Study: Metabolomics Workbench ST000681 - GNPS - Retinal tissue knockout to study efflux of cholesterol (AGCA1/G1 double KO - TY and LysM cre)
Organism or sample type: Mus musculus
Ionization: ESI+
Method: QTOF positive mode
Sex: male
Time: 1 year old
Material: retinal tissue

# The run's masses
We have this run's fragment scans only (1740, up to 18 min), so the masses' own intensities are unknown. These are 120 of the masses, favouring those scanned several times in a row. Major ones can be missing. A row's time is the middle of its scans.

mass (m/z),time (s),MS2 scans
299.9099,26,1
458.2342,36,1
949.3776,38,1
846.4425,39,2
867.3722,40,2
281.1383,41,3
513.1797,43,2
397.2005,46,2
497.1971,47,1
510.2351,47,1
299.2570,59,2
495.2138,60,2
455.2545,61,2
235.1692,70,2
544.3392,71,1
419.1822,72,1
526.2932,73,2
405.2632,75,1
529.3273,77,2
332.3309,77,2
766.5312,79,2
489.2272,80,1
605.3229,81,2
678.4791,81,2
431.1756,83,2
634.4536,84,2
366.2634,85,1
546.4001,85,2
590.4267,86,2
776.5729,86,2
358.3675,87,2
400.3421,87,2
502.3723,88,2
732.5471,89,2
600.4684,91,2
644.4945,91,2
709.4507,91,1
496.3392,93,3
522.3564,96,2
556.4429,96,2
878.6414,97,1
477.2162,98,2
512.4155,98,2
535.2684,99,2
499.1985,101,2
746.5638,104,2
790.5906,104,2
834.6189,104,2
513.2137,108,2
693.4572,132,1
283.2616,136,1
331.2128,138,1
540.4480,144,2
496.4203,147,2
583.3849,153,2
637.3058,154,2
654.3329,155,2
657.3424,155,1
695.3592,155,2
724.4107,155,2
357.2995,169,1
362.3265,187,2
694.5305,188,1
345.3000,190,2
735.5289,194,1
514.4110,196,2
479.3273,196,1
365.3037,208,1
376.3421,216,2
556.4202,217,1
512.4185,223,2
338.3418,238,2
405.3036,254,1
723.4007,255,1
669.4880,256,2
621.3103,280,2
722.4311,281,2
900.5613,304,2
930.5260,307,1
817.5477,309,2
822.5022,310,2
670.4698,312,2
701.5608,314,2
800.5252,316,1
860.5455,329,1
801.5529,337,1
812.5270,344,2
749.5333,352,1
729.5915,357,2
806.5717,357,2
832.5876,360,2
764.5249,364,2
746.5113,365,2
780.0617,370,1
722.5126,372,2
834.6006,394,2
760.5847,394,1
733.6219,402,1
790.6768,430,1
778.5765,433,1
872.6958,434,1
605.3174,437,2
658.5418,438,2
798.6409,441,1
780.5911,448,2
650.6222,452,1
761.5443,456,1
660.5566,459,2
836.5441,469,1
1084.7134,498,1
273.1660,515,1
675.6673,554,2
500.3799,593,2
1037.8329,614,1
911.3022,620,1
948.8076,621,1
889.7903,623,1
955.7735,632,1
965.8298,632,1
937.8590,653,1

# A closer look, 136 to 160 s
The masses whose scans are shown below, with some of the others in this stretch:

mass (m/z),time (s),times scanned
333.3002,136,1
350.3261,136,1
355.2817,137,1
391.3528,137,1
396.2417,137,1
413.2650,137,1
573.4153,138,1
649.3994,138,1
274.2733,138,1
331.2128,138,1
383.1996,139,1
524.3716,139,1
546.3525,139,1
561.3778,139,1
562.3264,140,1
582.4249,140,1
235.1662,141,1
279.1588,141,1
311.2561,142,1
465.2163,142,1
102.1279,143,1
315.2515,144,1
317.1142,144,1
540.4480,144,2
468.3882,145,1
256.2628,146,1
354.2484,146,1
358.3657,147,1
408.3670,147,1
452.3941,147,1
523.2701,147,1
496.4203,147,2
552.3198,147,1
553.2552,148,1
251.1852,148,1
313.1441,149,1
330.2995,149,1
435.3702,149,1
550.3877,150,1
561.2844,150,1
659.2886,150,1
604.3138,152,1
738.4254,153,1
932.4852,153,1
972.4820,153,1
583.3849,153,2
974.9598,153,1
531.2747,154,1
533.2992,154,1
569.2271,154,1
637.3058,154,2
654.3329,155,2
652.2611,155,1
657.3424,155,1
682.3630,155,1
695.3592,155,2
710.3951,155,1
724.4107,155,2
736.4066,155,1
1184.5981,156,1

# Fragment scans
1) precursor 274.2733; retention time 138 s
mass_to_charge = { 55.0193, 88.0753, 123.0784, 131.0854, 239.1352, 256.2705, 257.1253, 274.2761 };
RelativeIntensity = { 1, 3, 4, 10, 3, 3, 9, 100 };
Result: Fragments with one fitting formula: 88.0753 C4H10NO+.

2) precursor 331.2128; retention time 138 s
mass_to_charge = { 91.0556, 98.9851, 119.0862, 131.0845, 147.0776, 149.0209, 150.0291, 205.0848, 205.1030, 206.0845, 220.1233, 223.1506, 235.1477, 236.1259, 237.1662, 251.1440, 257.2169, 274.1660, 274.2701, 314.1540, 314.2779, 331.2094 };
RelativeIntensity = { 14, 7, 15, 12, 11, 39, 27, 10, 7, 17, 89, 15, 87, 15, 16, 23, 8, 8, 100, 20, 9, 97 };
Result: Fragments with one fitting formula: 150.0291 C6H4N3O2+, 119.0862 C9H11+.

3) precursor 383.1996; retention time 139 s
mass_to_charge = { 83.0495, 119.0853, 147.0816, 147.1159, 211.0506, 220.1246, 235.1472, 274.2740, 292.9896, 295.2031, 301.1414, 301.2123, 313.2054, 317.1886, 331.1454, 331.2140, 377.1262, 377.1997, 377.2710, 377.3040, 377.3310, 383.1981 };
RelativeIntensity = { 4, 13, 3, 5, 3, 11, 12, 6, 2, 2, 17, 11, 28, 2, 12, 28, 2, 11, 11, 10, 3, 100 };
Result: Fragments with one fitting formula: 147.1159 C11H15+, 119.0853 C9H11+, 83.0495 C5H7O+.

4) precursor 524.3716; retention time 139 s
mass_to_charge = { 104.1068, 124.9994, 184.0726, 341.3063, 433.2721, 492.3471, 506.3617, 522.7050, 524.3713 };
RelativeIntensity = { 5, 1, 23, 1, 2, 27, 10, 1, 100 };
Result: Level 3: LPC 18:0 | C26H54NO7P | [M+H]+. Branching and the place of the chain on the backbone are not determined.
Peak formulas, by exact mass:
  m/z 524.3713 C26H55NO7P+ precursor
  m/z 506.3617 C26H53NO6P+
  m/z 492.3471 C25H51NO6P+
  m/z 341.3063 C21H41O3+
  m/z 184.0726 C5H15NO4P+
  m/z 104.1068 C5H14NO+

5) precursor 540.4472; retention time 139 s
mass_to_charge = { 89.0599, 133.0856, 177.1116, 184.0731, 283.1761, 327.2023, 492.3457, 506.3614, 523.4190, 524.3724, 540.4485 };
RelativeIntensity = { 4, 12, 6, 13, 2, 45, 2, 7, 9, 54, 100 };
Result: C28H62NO8+; most likely C28H58O8 as [M+NH4]+. No structure assigned.
Peak formulas, by exact mass:
  m/z 540.4485 C28H62NO8+ precursor
  m/z 523.4190 C28H59O8+
  m/z 327.2023 C14H31O8+
Ranked candidates for C28H58O8 [M+NH4]+:
  CCCCCCCCCCCCCCOCCOCCOCCOCCOCCOCCOCCO, p=0.41
  CCCCCCCCCCCCC(C)OCCOCCOCCOCCOCCOCCOCCO (in silico), p=0.06
  other, p=0.53

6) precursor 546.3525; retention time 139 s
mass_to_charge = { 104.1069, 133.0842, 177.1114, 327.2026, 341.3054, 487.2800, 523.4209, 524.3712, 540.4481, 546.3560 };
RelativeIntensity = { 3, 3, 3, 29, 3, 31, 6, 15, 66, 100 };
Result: Elutes with scan 4, and the two masses fit one molecule, C26H54NO7P, as [M+H]+ there and [M+Na]+ here. The ion is then C26H54NNaO7P+.

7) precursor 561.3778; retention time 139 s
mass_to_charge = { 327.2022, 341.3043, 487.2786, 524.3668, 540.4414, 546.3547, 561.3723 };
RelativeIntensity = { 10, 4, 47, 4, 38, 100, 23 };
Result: Elutes with scan 5, and together they fit one molecule, C28H58O8, as [M+NH4]+ there and [M+K]+ here. That would make the ion C28H58KO8+.
Peak formulas, by exact mass:
  m/z 561.3723 C28H58KO8+ precursor
  m/z 341.3043 C21H41O3+
  m/z 327.2022 C14H31O8+

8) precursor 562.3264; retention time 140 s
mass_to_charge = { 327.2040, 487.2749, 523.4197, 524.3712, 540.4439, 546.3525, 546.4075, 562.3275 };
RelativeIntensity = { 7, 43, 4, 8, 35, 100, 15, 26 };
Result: Appears at about the same time as scan 4, and the two masses fit one molecule, C26H54NO7P, as [M+H]+ there and [M+K]+ here. So this ion is probably C26H54KNO7P+.

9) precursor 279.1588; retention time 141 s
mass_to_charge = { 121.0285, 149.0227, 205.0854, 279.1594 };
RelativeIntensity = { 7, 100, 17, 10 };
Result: Tentatively Dibutyl phthalate, CCCCOC(=O)c1ccccc1C(=O)OCCCC or a related isomer (C16H22O4, [M+H]+). Likely class: Benzene and substituted derivatives.
Peak formulas, by exact mass:
  m/z 279.1594 C16H23O4+ precursor
  m/z 205.0854 C12H13O3+
  m/z 149.0227 C8H5O3+
  m/z 121.0285 C7H5O2+
Ranked candidates for C16H22O4 [M+H]+:
  Dibutyl phthalate, CCCCOC(=O)c1ccccc1C(=O)OCCCC, p=0.36
  Octyl hydrogen phthalate, CCCCCCCCOC(=O)c1ccccc1C(=O)O, p=0.08
  Butyl isobutyl phthalate, CCCCOC(=O)c1ccccc1C(=O)OCC(C)C, p=0.07
  Diisobutyl phthalate, CC(C)COC(=O)c1ccccc1C(=O)OCC(C)C, p=0.06
  other, p=0.43

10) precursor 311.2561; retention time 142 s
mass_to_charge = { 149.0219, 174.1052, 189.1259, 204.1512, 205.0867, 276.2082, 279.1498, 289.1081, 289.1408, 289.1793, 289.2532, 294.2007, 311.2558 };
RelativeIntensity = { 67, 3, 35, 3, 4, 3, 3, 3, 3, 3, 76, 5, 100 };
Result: Best ion formula, uncertain: C17H36NaO3+. This ion alone may not settle the call.

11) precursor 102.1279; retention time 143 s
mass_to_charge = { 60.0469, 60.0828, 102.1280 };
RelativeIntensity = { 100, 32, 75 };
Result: Best ion formula, uncertain: C6H16N+. Much of the strong signal is not assigned to this ion.

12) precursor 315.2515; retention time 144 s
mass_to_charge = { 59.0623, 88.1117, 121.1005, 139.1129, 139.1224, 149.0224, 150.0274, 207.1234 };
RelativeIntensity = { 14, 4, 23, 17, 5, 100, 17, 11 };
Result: Fragments with one fitting formula: 139.1224 C8H15N2+.

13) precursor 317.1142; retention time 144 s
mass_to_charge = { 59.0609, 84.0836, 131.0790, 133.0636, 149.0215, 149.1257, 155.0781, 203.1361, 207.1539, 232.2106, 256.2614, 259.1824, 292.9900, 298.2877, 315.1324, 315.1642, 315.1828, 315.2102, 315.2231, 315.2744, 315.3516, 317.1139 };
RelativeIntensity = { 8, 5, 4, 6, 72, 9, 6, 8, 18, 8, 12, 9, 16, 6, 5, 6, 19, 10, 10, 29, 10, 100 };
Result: The ion is C16H22KO4+. A better scan would help confirm this.

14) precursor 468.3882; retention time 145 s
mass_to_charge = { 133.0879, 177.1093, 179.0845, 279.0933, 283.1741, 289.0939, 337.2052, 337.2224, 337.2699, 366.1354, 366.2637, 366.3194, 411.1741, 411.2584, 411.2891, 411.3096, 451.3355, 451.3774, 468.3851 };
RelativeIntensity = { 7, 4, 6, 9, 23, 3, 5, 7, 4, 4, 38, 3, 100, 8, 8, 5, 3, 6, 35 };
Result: Best ion formula, uncertain: C24H54NO7+. A better scan would help confirm this.

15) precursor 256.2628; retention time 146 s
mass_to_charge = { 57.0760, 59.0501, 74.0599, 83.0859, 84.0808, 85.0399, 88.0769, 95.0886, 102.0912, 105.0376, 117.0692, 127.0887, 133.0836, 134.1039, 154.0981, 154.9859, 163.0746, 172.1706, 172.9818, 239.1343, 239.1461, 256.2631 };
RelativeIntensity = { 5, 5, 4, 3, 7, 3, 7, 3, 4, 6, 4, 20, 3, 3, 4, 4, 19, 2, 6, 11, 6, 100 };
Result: Fragments with one fitting formula: 84.0808 C5H10N+, 83.0859 C6H11+, 74.0599 C3H8NO+, 59.0501 C3H7O+. Commonly read as 84.0808 (lysine or pipecolate immonium), though other structures fit.

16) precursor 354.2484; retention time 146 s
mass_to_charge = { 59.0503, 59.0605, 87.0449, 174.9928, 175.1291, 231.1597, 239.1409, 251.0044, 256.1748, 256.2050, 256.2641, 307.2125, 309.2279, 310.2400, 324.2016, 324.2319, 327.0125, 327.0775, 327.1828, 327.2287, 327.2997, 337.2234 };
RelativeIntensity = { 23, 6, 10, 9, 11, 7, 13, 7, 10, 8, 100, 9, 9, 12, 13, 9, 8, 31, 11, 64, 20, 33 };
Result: Best ion formula, uncertain: C16H36NO7+. The call may need more than this one scan. Much of the strong signal is not assigned to this ion.

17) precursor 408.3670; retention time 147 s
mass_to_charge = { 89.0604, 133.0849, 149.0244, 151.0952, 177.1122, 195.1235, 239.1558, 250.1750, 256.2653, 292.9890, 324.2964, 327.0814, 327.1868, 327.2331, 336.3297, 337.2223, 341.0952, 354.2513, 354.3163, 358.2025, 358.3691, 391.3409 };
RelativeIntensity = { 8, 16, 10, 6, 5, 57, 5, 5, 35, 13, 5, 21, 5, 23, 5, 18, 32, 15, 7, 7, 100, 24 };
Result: Precursor loses NH3 to 391.3409. Fragments with one fitting formula: 89.0604 C4H9O2+.

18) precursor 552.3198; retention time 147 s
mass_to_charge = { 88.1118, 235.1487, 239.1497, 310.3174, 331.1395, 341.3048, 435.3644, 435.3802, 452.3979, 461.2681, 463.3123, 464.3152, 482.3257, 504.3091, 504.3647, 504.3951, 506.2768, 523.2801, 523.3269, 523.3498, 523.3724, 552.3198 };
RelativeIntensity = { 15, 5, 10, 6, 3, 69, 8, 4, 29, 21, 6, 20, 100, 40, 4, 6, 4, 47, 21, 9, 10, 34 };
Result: Fragments with one fitting formula: 88.1118 C5H14N+. Candidate ion formulas, none certain: C29H46NO9+, score 0.11.

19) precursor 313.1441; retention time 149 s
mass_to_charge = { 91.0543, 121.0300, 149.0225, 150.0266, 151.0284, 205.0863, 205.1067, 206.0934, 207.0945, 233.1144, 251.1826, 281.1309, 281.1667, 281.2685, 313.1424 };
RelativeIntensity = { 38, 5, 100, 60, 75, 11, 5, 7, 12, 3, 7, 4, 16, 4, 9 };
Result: Likely Benzyl butyl phthalate, CCCCOC(=O)c1ccccc1C(=O)OCc1ccccc1 or a close isomer (C19H20O4, [M+H]+). Much of the strong signal is not assigned to this ion.

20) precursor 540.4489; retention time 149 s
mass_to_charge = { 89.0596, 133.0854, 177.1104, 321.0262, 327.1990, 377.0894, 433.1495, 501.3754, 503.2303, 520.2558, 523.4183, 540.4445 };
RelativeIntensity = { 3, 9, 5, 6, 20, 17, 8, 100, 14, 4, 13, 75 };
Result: Best ion formula, uncertain: C28H62NO8+. Much of the strong signal is not assigned to this ion.

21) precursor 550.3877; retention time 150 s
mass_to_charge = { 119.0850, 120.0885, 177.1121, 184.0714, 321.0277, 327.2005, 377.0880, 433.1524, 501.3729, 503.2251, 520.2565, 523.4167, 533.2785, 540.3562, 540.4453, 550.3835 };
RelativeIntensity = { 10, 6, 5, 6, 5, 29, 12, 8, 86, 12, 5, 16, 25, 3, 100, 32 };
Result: Best ion formula, uncertain: C28H57NO7P+. Much of the strong signal is not assigned to this ion.

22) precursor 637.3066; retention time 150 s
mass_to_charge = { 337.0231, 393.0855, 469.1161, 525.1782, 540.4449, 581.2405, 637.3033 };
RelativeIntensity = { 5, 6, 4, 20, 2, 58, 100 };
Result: Best ion formula, uncertain: C33H51O8P2+. This ion alone may not settle the call.
Peak formulas, by exact mass:
  m/z 637.3033 C33H51O8P2+ precursor
  m/z 581.2405 C29H43O8P2+
  m/z 525.1782 C25H35O8P2+
  m/z 469.1161 C21H27O8P2+
  m/z 393.0855 C15H23O8P2+
  m/z 337.0231 C11H15O8P2+

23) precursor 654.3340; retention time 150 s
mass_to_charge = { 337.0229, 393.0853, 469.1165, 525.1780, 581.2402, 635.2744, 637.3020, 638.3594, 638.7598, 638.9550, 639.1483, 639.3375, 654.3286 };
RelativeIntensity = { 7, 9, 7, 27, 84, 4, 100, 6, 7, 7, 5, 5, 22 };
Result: Tentatively CC(C)(C)c1ccc(OP2(=O)OCC3(CO2)COP(=O)(Oc2ccc(C(C)(C)C)cc2C(C)(C)C)OC3)c(C(C)(C)C)c1 (C33H50O8P2, [M+NH4]+).
Peak formulas, by exact mass:
  m/z 654.3286 C33H54NO8P2+ precursor
  m/z 637.3020 C33H51O8P2+
  m/z 581.2402 C29H43O8P2+
  m/z 525.1780 C25H35O8P2+
  m/z 469.1165 C21H27O8P2+
  m/z 393.0853 C15H23O8P2+
  m/z 337.0229 C11H15O8P2+
Ranked candidates for C33H50O8P2 [M+NH4]+:
  CC(C)(C)c1ccc(OP2(=O)OCC3(CO2)COP(=O)(Oc2ccc(C(C)(C)C)cc2C(C)(C)C)OC3)c(C(C)(C)C)c1, p=0.63
  other, p=0.37

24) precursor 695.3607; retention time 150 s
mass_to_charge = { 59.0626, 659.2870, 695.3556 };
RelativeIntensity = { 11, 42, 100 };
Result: Best ion formula, uncertain: C35H57N2O8P2+. This ion alone may not settle the call.

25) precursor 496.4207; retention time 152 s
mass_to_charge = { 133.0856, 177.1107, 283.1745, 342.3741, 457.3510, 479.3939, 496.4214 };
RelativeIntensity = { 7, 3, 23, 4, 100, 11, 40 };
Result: C26H58NO7+; most likely C26H54O7 as [M+NH4]+. No structure assigned. Much of the strong signal is not assigned to this ion.

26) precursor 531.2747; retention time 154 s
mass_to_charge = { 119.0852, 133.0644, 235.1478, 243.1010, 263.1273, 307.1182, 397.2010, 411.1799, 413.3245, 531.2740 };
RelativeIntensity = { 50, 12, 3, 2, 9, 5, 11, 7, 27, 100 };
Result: Best ion formula, uncertain: C33H39O6+. This ion alone may not settle the call.
Peak formulas, by exact mass:
  m/z 531.2740 C33H39O6+ precursor
  m/z 411.1799 C24H27O6+
  m/z 397.2010 C24H29O5+
  m/z 307.1182 C16H19O6+
  m/z 263.1273 C15H19O4+
  m/z 243.1010 C15H15O3+
  m/z 235.1478 C18H19+
  m/z 133.0644 C9H9O+
  m/z 119.0852 C9H11+

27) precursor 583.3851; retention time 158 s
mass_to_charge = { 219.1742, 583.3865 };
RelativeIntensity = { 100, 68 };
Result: Best ion formula, uncertain: C33H51N4O5+.
Peak formulas, by exact mass:
  m/z 583.3865 C33H51N4O5+ precursor
  m/z 219.1742 C15H23O+
Ranked candidates for C33H47N3O5 [M+NH4]+:
  CC(C)(C)c1cc(Cn2c(=O)[nH]c(=O)n(Cc3cc(C(C)(C)C)c(O)c(C(C)(C)C)c3)c2=O)cc(C(C)(C)C)c1O, p=0.46
  other, p=0.54

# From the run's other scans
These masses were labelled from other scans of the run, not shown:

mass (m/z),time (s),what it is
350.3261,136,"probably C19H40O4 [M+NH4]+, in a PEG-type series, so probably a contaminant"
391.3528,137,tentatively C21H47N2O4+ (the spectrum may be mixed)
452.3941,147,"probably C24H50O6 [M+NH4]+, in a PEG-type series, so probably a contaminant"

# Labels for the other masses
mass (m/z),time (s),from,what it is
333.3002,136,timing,"probably [M+H]+ of the molecule that gives 350.3261 (C19H40O4), in a PEG-type series, so probably a contaminant"
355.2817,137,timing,"probably [M+Na]+ of the molecule that gives 350.3261 (C19H40O4), in a PEG-type series, so probably a contaminant"
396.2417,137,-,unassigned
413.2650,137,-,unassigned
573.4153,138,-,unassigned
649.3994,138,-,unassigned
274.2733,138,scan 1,unassigned
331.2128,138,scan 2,unassigned
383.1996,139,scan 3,unassigned
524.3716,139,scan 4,"LPC 18:0, C26H54NO7P [M+H]+"
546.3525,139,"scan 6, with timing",probably [M+Na]+ of the molecule that gives 524.3716 (LPC 18:0)
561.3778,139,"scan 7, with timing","probably [M+K]+ of the molecule that gives 540.4480 (C28H58O8), in a PEG-type series, so probably a contaminant"
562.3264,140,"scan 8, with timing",probably [M+K]+ of the molecule that gives 524.3716 (LPC 18:0)
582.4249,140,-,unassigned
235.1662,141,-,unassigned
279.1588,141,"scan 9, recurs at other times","tentatively Dibutyl phthalate or an isomer, C16H22O4 [M+H]+, usually a lab contaminant (perhaps background, or a peak's tail)"
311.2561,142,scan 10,tentatively C17H36NaO3+
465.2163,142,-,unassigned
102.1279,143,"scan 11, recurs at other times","tentatively C6H16N+ (the spectrum may be mixed) (perhaps background, or a peak's tail)"
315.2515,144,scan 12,unassigned
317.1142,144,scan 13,probably C16H22KO4+
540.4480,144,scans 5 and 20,"probably C28H58O8 [M+NH4]+, in a PEG-type series, so probably a contaminant"
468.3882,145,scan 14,tentatively C24H54NO7+
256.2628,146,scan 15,unassigned
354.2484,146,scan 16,tentatively C16H36NO7+ (the spectrum may be mixed)
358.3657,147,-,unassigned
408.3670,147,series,"likely an ethoxylated polymer, one of a series 44.026 Da apart in neutral mass"
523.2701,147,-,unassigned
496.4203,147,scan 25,"probably C26H54O7 [M+NH4]+ (the spectrum may be mixed), in a PEG-type series, so probably a contaminant"
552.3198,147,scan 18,unassigned
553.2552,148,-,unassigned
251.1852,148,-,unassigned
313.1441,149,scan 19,"likely Benzyl butyl phthalate or an isomer, C19H20O4 [M+H]+ (the spectrum may be mixed), usually a lab contaminant"
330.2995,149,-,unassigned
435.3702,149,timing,"probably [M+H]+ of the molecule that gives 452.3941 (C24H50O6), in a PEG-type series, so probably a contaminant"
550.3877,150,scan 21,tentatively C28H57NO7P+ (the spectrum may be mixed)
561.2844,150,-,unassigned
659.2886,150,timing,"probably [M+Na]+ of the molecule that gives 654.3329 (C33H50O8P2), usually a lab contaminant"
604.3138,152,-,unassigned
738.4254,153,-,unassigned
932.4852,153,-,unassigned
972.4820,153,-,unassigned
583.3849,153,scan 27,tentatively C33H51N4O5+
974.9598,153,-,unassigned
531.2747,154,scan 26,tentatively C33H39O6+
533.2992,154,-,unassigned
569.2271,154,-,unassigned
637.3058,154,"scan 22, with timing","probably [M+H]+ of the molecule that gives 654.3329 (C33H50O8P2), usually a lab contaminant"
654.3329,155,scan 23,"tentatively CC(C)(C)c1ccc(OP2(=O)OCC3(CO2)COP(=O)(Oc2ccc(C(C)(C)C)cc2C(C)(C)C)OC3)c(C(C)(C)C)c1, C33H50O8P2 [M+NH4]+, usually a lab contaminant"
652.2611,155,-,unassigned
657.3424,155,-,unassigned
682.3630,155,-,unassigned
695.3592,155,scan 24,tentatively C35H57N2O8P2+
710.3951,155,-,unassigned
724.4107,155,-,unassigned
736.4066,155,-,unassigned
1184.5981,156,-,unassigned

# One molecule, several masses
- At 136 s, 3 masses probably come from one molecule, C19H40O4, in a PEG-type series, so probably a contaminant: 350.3261 [M+NH4]+, 333.3002 [M+H]+ and 355.2817 [M+Na]+.
- At 139 s, 3 masses probably come from one molecule, LPC 18:0 (C26H54NO7P): 524.3716 [M+H]+, 546.3525 [M+Na]+ and 562.3264 [M+K]+.
- At 144 s, 2 masses probably come from one molecule, C28H58O8, in a PEG-type series, so probably a contaminant: 540.4480 [M+NH4]+ and 561.3778 [M+K]+.
- At 147 s, 2 masses probably come from one molecule, C24H50O6, in a PEG-type series, so probably a contaminant: 452.3941 [M+NH4]+ and 435.3702 [M+H]+.
- At 155 s, 3 masses probably come from one molecule, tentatively CC(C)(C)c1ccc(OP2(=O)OCC3(CO2)COP(=O)(Oc2ccc(C(C)(C)C)cc2C(C)(C)C)OC3)c(C(C)(C)C)c1 (C33H50O8P2), usually a lab contaminant: 654.3329 [M+NH4]+, 637.3058 [M+H]+ and 659.2886 [M+Na]+.